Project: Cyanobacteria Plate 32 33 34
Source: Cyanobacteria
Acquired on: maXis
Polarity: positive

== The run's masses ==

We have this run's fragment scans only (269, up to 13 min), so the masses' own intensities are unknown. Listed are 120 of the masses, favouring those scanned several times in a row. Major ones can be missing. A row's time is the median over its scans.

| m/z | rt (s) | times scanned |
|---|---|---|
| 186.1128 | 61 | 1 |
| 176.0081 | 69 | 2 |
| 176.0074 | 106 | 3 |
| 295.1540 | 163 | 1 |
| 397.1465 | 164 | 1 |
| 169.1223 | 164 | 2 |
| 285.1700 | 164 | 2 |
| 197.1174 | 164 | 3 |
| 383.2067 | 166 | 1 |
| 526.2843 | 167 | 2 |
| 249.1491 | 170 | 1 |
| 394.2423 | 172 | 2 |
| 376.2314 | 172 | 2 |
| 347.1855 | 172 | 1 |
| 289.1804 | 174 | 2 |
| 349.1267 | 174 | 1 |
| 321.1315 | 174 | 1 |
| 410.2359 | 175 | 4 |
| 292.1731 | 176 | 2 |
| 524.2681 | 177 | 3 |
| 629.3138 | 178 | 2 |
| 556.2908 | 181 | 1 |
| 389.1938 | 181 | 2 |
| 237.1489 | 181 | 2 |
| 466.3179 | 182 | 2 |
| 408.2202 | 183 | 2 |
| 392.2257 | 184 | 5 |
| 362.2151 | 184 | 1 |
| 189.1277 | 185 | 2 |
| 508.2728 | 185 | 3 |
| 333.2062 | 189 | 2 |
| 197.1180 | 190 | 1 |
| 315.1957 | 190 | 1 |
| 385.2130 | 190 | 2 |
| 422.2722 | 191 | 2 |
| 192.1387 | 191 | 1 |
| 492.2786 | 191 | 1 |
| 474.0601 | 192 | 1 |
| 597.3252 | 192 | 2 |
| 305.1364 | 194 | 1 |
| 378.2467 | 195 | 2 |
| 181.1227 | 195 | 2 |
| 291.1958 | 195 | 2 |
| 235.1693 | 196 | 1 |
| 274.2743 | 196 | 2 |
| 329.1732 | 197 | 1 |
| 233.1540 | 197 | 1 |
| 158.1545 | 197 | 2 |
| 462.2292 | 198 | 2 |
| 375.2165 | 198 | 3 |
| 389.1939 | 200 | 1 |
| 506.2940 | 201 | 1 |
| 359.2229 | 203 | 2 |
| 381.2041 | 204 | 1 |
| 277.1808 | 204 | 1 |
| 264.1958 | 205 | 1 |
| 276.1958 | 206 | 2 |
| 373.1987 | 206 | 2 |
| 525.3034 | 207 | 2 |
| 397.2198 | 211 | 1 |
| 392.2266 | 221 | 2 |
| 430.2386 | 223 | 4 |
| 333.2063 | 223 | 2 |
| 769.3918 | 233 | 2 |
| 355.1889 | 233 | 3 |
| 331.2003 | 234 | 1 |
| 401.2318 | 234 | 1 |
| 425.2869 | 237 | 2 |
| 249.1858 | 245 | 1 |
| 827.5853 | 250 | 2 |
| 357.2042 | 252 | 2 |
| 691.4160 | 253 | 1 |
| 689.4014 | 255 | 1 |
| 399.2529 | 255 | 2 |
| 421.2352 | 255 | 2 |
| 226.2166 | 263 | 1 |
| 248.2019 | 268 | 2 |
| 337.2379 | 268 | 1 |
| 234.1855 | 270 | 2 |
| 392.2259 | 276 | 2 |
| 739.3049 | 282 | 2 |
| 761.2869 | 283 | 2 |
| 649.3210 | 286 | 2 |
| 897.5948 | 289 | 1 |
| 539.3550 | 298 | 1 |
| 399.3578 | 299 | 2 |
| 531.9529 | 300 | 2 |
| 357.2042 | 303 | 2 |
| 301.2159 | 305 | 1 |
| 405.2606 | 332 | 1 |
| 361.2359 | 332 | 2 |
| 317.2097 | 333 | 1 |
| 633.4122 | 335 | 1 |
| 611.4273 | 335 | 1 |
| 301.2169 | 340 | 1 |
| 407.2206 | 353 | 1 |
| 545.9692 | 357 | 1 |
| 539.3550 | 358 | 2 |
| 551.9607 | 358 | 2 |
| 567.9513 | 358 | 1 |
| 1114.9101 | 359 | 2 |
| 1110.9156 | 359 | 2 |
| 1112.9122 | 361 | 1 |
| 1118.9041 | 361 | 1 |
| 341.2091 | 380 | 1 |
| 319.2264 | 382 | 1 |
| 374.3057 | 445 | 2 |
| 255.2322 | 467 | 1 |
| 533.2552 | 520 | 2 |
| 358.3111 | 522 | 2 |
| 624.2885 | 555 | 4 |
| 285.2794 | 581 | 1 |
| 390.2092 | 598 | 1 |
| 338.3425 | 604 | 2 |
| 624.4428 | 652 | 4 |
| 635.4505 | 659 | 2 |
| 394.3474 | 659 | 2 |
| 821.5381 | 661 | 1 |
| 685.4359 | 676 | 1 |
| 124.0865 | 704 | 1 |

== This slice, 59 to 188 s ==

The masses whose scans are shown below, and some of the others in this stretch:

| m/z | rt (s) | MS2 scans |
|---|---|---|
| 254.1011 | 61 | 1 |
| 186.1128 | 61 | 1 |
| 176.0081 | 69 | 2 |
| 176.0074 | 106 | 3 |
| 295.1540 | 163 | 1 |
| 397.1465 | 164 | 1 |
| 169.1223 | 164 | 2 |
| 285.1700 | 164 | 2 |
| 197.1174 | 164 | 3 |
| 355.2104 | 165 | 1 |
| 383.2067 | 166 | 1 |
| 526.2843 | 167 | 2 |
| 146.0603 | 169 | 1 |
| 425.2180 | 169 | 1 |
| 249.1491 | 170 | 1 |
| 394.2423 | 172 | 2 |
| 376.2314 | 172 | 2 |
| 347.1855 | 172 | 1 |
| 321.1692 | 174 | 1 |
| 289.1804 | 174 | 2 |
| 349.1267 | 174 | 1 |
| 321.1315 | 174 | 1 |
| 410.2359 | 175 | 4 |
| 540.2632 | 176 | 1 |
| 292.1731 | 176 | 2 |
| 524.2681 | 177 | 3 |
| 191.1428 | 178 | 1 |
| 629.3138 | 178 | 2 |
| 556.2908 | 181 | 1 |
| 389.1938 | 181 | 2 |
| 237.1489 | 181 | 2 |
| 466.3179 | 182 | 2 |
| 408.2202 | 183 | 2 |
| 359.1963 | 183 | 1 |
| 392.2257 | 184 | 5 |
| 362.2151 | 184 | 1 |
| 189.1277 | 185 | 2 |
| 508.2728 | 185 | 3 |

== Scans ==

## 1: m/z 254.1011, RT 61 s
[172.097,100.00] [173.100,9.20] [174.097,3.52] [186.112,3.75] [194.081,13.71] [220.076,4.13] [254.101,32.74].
C10H17NNaO5+; most likely C10H17NO5 as [M+Na]+. No structure assigned. Likely class: Carboxylic acids and derivatives.
Peaks:
  m/z 172.097 C8H14NO3+ (loss of C2H3NaO2)
  m/z 194.081 C10H12NO3+
  m/z 254.101 C10H17NNaO5+ (precursor)
Candidates for C10H17NO5 [M+Na]+, with the chance of each:
  2-[acetyl(2-acetyloxyethyl)amino]ethyl acetate, CC(=O)OCCN(CCOC(C)=O)C(C)=O 0.42
  (2-acetamido-3-acetyloxybutyl) acetate, CC(=O)NC(COC(C)=O)C(C)OC(C)=O 0.04
  CC(=O)OCC(COC(C)=O)N(C)C(C)=O (in silico) 0.03
  not listed 0.51

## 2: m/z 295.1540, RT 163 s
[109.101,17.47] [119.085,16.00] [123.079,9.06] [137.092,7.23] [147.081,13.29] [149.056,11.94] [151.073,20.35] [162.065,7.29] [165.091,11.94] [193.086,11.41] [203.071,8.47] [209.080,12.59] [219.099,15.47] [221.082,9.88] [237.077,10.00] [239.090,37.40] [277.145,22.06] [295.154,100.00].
Ion formula C16H23O5+; adduct and structure open.

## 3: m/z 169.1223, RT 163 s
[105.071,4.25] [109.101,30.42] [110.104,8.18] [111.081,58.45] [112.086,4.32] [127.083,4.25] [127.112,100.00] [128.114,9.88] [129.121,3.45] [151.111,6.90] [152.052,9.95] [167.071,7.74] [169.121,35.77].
C10H17O2+; most likely C10H16O2 as [M+H]+. No structure assigned.
Peaks:
  m/z 105.071 C8H9+
  m/z 109.101 C8H13+ (loss of C2H4O2)
  m/z 111.081 C7H11O+ (loss of C3H6O)
  m/z 127.112 C8H15O+ (loss of C2H2O)
  m/z 151.111 C10H15O+ (loss of H2O)
  m/z 169.121 C10H17O2+ (precursor)
Candidates for C10H16O2 [M+H]+, with the chance of each:
  2-methyl-2-(2-oxopropyl)cyclohexan-1-one, CC(=O)CC1(C)CCCCC1=O 0.05
  4,5-dimethyloct-4-ene-2,7-dione, CC(=O)CC(C)=C(C)CC(C)=O 0.04
  1-(2,5-dimethyl-3,4-dihydropyran-2-yl)propan-2-one, CC(=O)CC1(C)CCC(C)=CO1 0.04
  4-methylnon-3-ene-2,8-dione, CC(=O)C=C(C)CCCC(C)=O 0.03
  not listed 0.84

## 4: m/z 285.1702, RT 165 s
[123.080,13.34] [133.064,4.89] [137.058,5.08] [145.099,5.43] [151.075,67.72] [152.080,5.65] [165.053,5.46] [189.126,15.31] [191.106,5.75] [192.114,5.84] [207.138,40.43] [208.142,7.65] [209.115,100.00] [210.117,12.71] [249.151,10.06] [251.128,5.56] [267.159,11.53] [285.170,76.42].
C15H25O5+; most likely C15H24O5 as [M+H]+. No structure assigned.
Peaks:
  m/z 123.080 C8H11O+
  m/z 133.064 C9H9O+
  m/z 151.075 C9H11O2+
  m/z 189.126 C13H17O+
  m/z 191.106 C12H15O2+
  m/z 207.138 C13H19O2+ (loss of C2H6O3)
  m/z 251.128 C14H19O4+
  m/z 267.159 C15H23O4+ (loss of H2O)
  m/z 285.170 C15H25O5+ (precursor)
Candidates for C15H24O5 [M+H]+, with the chance of each:
  Dihydroartemisinin, CC1CCC2C(C)C(O)OC3OC4(C)CCC1C32OO4 0.27
  CC1CCC2C(C)(O)COC3OC4(C)CCC1C32OO4 0.04
  not listed 0.69

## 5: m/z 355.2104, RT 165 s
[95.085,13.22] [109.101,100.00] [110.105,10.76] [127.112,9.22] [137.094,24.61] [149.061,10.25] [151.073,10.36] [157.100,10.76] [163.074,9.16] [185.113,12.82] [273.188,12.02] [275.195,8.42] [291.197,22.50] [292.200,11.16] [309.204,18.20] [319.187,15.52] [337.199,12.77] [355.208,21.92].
Best ion formula, uncertain: C19H31O6+.
Peaks:
  m/z 95.085 C7H11+
  m/z 109.101 C8H13+
  m/z 127.112 C8H15O+
  m/z 157.100 C12H13+
  m/z 163.074 C10H11O2+
  m/z 291.197 C18H27O3+ (loss of CH2O2 + H2O)
  m/z 309.204 C18H29O4+ (loss of CH2O2)
  m/z 337.199 C19H29O5+ (loss of H2O)
  m/z 355.208 C19H31O6+ (precursor)

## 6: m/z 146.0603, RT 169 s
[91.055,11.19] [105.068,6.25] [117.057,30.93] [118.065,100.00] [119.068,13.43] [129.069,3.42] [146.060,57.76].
Ion formula C9H8NO+; adduct and structure open.
Peaks:
  m/z 91.055 C7H7+ (loss of C2HNO)
  m/z 117.057 C8H7N+•
  m/z 118.065 C8H8N+ (loss of CO)
  m/z 146.060 C9H8NO+ (precursor)

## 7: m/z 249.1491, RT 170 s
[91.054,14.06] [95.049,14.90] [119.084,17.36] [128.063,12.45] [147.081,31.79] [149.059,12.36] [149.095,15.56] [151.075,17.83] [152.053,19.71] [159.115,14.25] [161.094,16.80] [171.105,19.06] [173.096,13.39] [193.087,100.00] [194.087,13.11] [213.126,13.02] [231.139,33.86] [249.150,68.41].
C15H21O3+; most likely C15H20O3 as [M+H]+. No structure assigned.
Peaks:
  m/z 91.054 C7H7+
  m/z 95.049 C6H7O+
  m/z 147.081 C10H11O+
  m/z 149.059 C9H9O2+
  m/z 151.075 C9H11O2+ (loss of C6H10O)
  m/z 173.096 C12H13O+ (loss of C3H8O2)
  m/z 193.087 C11H13O3+ (loss of C4H8)
  m/z 213.126 C15H17O+ (loss of 2 H2O)
  m/z 231.139 C15H19O2+ (loss of H2O)
  m/z 249.150 C15H21O3+ (precursor)

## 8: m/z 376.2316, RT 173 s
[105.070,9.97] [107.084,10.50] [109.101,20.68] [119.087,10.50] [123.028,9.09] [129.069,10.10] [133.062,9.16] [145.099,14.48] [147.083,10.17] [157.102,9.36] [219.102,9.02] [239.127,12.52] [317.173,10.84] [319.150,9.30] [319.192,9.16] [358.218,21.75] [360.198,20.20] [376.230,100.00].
Best ion formula, uncertain: C22H34NO2S+. This ion alone may not settle the call.

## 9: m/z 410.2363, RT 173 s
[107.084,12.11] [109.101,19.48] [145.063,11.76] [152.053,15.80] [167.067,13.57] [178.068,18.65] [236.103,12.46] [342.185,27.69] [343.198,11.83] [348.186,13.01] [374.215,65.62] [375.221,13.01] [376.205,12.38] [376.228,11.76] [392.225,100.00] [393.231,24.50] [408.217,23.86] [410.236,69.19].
Best ion formula, uncertain: C22H36NO4S+.
Peaks:
  m/z 109.101 C8H13+
  m/z 152.053 C8H10NS+
  m/z 178.068 C10H12NS+
  m/z 236.103 C13H16O4+•
  m/z 342.185 C18H30O4S+•
  m/z 343.198 C21H29NOS+•
  m/z 374.215 C22H32NO2S+ (loss of 2 H2O)
  m/z 375.221 C22H33NO2S+•
  m/z 376.205 C22H32O3S+•
  m/z 392.225 C22H34NO3S+ (loss of H2O)
  m/z 410.236 C22H36NO4S+ (precursor)

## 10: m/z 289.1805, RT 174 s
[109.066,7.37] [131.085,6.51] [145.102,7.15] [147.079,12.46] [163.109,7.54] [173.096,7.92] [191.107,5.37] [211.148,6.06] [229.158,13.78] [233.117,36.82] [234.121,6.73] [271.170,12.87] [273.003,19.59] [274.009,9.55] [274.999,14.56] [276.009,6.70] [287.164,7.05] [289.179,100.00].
C18H25O3+; most likely C18H24O3 as [M+H]+. No structure assigned.

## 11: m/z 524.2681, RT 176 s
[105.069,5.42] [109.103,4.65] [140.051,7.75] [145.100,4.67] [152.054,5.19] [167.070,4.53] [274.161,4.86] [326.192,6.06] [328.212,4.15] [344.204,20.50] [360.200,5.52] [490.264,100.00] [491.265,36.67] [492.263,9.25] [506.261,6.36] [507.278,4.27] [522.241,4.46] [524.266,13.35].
Best ion formula, uncertain: C27H42NO7S+. This scan alone may not settle the call.

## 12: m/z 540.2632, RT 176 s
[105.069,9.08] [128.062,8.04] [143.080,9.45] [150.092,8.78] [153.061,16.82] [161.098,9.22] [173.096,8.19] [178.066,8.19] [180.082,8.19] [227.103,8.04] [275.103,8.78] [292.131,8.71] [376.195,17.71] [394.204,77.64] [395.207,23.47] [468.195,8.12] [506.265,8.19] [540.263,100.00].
Neutral losses: C6H10O4 to 394.204. By mass alone: 150.092 C9H12NO+. Formula: undetermined. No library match.

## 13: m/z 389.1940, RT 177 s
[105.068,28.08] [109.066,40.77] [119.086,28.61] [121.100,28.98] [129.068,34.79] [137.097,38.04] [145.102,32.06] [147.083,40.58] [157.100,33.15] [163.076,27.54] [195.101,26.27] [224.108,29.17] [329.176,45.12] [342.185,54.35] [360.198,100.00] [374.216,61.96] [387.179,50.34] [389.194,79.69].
Best ion formula, uncertain: C20H30NaO6+. This scan alone may not settle the call.

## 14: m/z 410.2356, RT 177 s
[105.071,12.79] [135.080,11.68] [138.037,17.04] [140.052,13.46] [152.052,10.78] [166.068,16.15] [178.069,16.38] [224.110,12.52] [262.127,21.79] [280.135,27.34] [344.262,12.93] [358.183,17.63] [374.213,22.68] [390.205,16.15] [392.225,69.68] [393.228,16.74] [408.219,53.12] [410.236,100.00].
Best ion formula, uncertain: C22H36NO4S+.
Peaks:
  m/z 105.071 C8H9+
  m/z 135.080 C9H11O+
  m/z 138.037 C7H8NS+
  m/z 152.052 C8H10NS+
  m/z 166.068 C9H12NS+
  m/z 178.069 C10H12NS+
  m/z 224.110 C12H18NOS+
  m/z 262.127 C15H20NOS+
  m/z 280.135 C15H22NO2S+
  m/z 358.183 C21H28NO2S+
  m/z 374.213 C22H32NO2S+ (loss of 2 H2O)
  m/z 392.225 C22H34NO3S+ (loss of H2O)
  m/z 410.236 C22H36NO4S+ (precursor)

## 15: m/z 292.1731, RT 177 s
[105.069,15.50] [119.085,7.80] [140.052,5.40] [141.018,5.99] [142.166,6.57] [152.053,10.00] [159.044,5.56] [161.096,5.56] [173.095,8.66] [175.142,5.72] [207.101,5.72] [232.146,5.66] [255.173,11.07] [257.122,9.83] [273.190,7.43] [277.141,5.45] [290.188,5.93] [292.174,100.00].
By mass alone: 119.085 C9H11+, 105.069 C8H9+. Formula: undetermined. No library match.

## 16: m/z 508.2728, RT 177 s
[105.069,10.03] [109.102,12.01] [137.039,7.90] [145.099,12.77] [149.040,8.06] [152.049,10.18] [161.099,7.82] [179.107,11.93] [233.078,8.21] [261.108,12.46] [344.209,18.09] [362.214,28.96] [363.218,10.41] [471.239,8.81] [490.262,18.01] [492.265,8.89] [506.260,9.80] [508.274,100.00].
Best ion formula, uncertain: C27H42NO6S+. This scan alone may not settle the call.
Peaks:
  m/z 105.069 C8H9+
  m/z 109.102 C8H13+
  m/z 152.049 C11H6N+
  m/z 161.099 C8H17OS+
  m/z 179.107 C11H15O2+
  m/z 362.214 C21H32NO2S+
  m/z 490.262 C27H40NO5S+ (loss of H2O)
  m/z 508.274 C27H42NO6S+ (precursor)

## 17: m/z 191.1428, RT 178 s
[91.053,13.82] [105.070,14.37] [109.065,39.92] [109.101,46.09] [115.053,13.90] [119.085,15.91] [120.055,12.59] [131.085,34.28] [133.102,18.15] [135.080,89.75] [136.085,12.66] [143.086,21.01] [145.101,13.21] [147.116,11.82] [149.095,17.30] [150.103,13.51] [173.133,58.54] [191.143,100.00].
Ion formula C13H19O+; adduct and structure open.
Peaks:
  m/z 105.070 C8H9+ (loss of C5H10O)
  m/z 109.065 C7H9O+ (loss of C6H10)
  m/z 109.101 C8H13+ (loss of C5H6O)
  m/z 119.085 C9H11+ (loss of C4H8O)
  m/z 131.085 C10H11+ (loss of C3H8O)
  m/z 135.080 C9H11O+ (loss of C4H8)
  m/z 143.086 C11H11+
  m/z 145.101 C11H13+ (loss of C2H6O)
  m/z 147.116 C11H15+ (loss of C2H4O)
  m/z 150.103 C10H14O+•
  m/z 173.133 C13H17+ (loss of H2O)
  m/z 191.143 C13H19O+ (precursor)

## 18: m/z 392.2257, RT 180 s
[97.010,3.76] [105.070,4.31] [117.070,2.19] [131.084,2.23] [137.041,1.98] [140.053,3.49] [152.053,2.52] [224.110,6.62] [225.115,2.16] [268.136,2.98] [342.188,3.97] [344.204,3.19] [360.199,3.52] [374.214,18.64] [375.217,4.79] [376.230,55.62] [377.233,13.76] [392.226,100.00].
Best ion formula, uncertain: C22H34NO3S+.

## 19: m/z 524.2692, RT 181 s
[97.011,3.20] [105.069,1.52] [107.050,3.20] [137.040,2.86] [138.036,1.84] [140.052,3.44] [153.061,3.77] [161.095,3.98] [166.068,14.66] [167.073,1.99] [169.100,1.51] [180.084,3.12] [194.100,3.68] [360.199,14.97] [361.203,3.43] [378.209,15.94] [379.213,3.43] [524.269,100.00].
C27H42NO7S+; most likely C27H41NO7S as [M+H]+. No structure assigned.
Peaks:
  m/z 97.011 C5H5S+
  m/z 105.069 C8H9+
  m/z 107.050 C7H7O+
  m/z 138.036 C7H8NS+
  m/z 140.052 C7H10NS+
  m/z 153.061 C8H11NS+•
  m/z 161.095 C11H13O+
  m/z 166.068 C9H12NS+
  m/z 180.084 C10H14NS+
  m/z 194.100 C11H16NS+
  m/z 378.209 C21H32NO3S+
  m/z 524.269 C27H42NO7S+ (precursor)

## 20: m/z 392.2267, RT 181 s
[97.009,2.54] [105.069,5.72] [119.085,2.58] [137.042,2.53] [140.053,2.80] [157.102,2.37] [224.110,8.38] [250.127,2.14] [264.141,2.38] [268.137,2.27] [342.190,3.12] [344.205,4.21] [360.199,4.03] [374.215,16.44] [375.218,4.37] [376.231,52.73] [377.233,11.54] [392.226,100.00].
Best ion formula, uncertain: C22H34NO3S+.

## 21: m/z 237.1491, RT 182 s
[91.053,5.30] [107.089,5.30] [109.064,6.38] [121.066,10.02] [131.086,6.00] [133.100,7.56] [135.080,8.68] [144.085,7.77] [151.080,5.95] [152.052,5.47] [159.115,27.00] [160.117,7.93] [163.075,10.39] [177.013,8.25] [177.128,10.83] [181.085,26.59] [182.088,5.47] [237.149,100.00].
Ion formula C14H21O3+; adduct and structure open.

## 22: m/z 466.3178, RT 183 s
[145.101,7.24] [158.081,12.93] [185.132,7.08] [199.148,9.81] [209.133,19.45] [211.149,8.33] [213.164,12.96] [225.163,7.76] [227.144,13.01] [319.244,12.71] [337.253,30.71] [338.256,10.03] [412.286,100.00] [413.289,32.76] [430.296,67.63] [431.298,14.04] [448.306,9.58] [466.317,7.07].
[M+H]+ of glycocholic acid (C26H43NO6); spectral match. CC(CCC(=O)NCC(=O)O)C1CCC2C3C(O)CC4CC(O)CCC4(C)C3CC(O)C12C. (Lipids and lipid-like molecules > Steroids and steroid derivatives).
Peaks:
  m/z 158.081 C7H12NO3+ (*C(C)CCC(=O)NCC(=O)O)
  m/z 185.132 C14H17+
  m/z 199.148 C15H19+
  m/z 209.133 C16H17+
  m/z 211.149 C16H19+
  m/z 213.164 C16H21+
  m/z 225.163 C17H21+
  m/z 227.144 C16H19O+
  m/z 337.253 C24H33O+
  m/z 412.286 C26H38NO3+ (loss of 3 H2O)
  m/z 430.296 C26H40NO4+ (loss of 2 H2O)
  m/z 448.306 C26H42NO5+ (loss of H2O)
  m/z 466.317 C26H44NO6+ (precursor)

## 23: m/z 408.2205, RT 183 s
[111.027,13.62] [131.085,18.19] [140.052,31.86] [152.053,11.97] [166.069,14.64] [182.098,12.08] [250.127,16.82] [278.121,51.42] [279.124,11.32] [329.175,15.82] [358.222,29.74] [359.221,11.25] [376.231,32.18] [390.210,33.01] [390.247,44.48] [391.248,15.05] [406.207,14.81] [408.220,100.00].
Neutral losses: H2O to 390.210. By mass alone: 131.085 C10H11+. Formula: undetermined. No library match.

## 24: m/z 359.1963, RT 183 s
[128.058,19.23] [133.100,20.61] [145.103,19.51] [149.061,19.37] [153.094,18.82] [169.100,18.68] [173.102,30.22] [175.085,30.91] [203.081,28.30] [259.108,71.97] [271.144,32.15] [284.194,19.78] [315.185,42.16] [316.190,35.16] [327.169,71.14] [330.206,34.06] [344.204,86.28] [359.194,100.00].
Neutral losses: CH4O to 327.169, HNCO to 316.190. Formula: undetermined. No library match.

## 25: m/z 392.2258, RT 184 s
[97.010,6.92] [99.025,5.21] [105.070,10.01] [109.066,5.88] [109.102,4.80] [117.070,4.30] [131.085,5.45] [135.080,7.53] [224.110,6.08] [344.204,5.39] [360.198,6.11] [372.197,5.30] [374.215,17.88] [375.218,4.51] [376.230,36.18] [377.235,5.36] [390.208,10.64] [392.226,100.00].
Best ion formula, uncertain: C22H34NO3S+.
Peaks:
  m/z 97.010 C5H5S+
  m/z 105.070 C8H9+
  m/z 109.102 C8H13+
  m/z 117.070 C9H9+
  m/z 131.085 C10H11+
  m/z 135.080 C9H11O+
  m/z 224.110 C12H18NOS+
  m/z 344.204 C21H30NOS+ (loss of CH4O2)
  m/z 360.198 C21H30NO2S+ (loss of CH4O)
  m/z 374.215 C22H32NO2S+ (loss of H2O)
  m/z 392.226 C22H34NO3S+ (precursor)

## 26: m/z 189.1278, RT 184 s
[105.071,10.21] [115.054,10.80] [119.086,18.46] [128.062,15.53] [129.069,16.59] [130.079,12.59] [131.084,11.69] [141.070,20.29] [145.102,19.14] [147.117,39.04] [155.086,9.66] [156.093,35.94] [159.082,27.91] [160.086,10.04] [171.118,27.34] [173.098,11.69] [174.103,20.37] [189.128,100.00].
Ion formula C13H17O+; adduct and structure open.
Peaks:
  m/z 105.071 C8H9+ (loss of C5H8O)
  m/z 115.054 C9H7+ (loss of C4H10O)
  m/z 119.086 C9H11+ (loss of C4H6O)
  m/z 128.062 C10H8+•
  m/z 129.069 C10H9+ (loss of C3H8O)
  m/z 131.084 C10H11+ (loss of C3H6O)
  m/z 141.070 C11H9+
  m/z 145.102 C11H13+ (loss of C2H4O)
  m/z 147.117 C11H15+ (loss of C2H2O)
  m/z 155.086 C12H11+
  m/z 156.093 C12H12+•
  m/z 171.118 C13H15+ (loss of H2O)
  m/z 189.128 C13H17O+ (precursor)

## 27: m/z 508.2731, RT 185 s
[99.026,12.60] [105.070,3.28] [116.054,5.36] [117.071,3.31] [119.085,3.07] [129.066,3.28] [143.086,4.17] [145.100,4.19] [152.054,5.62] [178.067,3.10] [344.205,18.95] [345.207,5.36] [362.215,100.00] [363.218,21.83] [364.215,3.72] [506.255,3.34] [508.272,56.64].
C27H42NO6S+; most likely C27H41NO6S as [M+H]+. No structure assigned.
Peaks:
  m/z 99.026 C5H7S+
  m/z 116.054 C5H10NS+
  m/z 143.086 C11H11+
  m/z 145.100 C11H13+
  m/z 152.054 C8H10NS+
  m/z 362.215 C21H32NO2S+
  m/z 508.272 C27H42NO6S+ (precursor)

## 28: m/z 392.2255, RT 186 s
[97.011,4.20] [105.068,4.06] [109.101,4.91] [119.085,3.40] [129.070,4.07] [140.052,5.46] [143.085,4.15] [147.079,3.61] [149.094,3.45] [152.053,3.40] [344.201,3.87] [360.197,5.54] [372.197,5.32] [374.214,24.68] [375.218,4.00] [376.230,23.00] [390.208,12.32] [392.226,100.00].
Best ion formula, uncertain: C22H34NO3S+.
Peaks:
  m/z 97.011 C5H5S+
  m/z 109.101 C8H13+
  m/z 119.085 C9H11+
  m/z 129.070 C10H9+
  m/z 140.052 C7H10NS+
  m/z 143.085 C11H11+
  m/z 152.053 C8H10NS+
  m/z 360.197 C21H30NO2S+ (loss of CH4O)
  m/z 374.214 C22H32NO2S+ (loss of H2O)
  m/z 392.226 C22H34NO3S+ (precursor)

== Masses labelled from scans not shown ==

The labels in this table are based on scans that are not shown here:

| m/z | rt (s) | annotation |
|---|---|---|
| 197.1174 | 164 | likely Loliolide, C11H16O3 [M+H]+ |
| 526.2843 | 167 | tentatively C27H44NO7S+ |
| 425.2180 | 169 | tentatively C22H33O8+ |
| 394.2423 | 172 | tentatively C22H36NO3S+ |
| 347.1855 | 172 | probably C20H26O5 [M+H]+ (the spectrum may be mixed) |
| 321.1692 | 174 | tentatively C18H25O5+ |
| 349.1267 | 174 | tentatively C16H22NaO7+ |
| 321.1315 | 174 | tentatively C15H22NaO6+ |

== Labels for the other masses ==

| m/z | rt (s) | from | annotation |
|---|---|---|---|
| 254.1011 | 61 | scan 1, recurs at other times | probably C10H17NO5 [M+Na]+ (perhaps background, or a peak's tail) |
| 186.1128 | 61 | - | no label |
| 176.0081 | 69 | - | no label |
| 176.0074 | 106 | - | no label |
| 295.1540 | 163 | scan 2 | probably C16H23O5+ |
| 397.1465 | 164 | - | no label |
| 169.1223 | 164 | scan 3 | probably C10H16O2 [M+H]+ |
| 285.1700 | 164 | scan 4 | probably C15H24O5 [M+H]+ |
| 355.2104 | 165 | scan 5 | tentatively C19H31O6+ |
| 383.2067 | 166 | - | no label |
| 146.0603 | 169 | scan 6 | C9H8NO+ |
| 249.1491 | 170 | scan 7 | probably C15H20O3 [M+H]+ |
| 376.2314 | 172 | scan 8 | tentatively C22H34NO2S+ |
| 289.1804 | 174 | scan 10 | probably C18H24O3 [M+H]+ |
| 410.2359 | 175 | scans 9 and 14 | tentatively C22H36NO4S+ |
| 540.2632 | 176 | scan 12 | no label |
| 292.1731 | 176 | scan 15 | no label |
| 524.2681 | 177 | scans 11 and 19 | probably C27H41NO7S [M+H]+ |
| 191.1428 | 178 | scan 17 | C13H19O+ |
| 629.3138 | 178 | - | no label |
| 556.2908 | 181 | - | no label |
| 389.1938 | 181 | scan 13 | tentatively C20H30NaO6+ |
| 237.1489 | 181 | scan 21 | probably C14H21O3+ |
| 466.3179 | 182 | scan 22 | putatively glycocholic acid, C26H43NO6 [M+H]+ |
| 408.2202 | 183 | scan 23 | no label |
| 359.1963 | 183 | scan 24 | no label |
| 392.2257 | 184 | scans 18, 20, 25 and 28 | tentatively C22H34NO3S+ |
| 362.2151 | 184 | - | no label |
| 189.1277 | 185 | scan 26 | C13H17O+ |
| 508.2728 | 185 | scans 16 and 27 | probably C27H41NO6S [M+H]+ |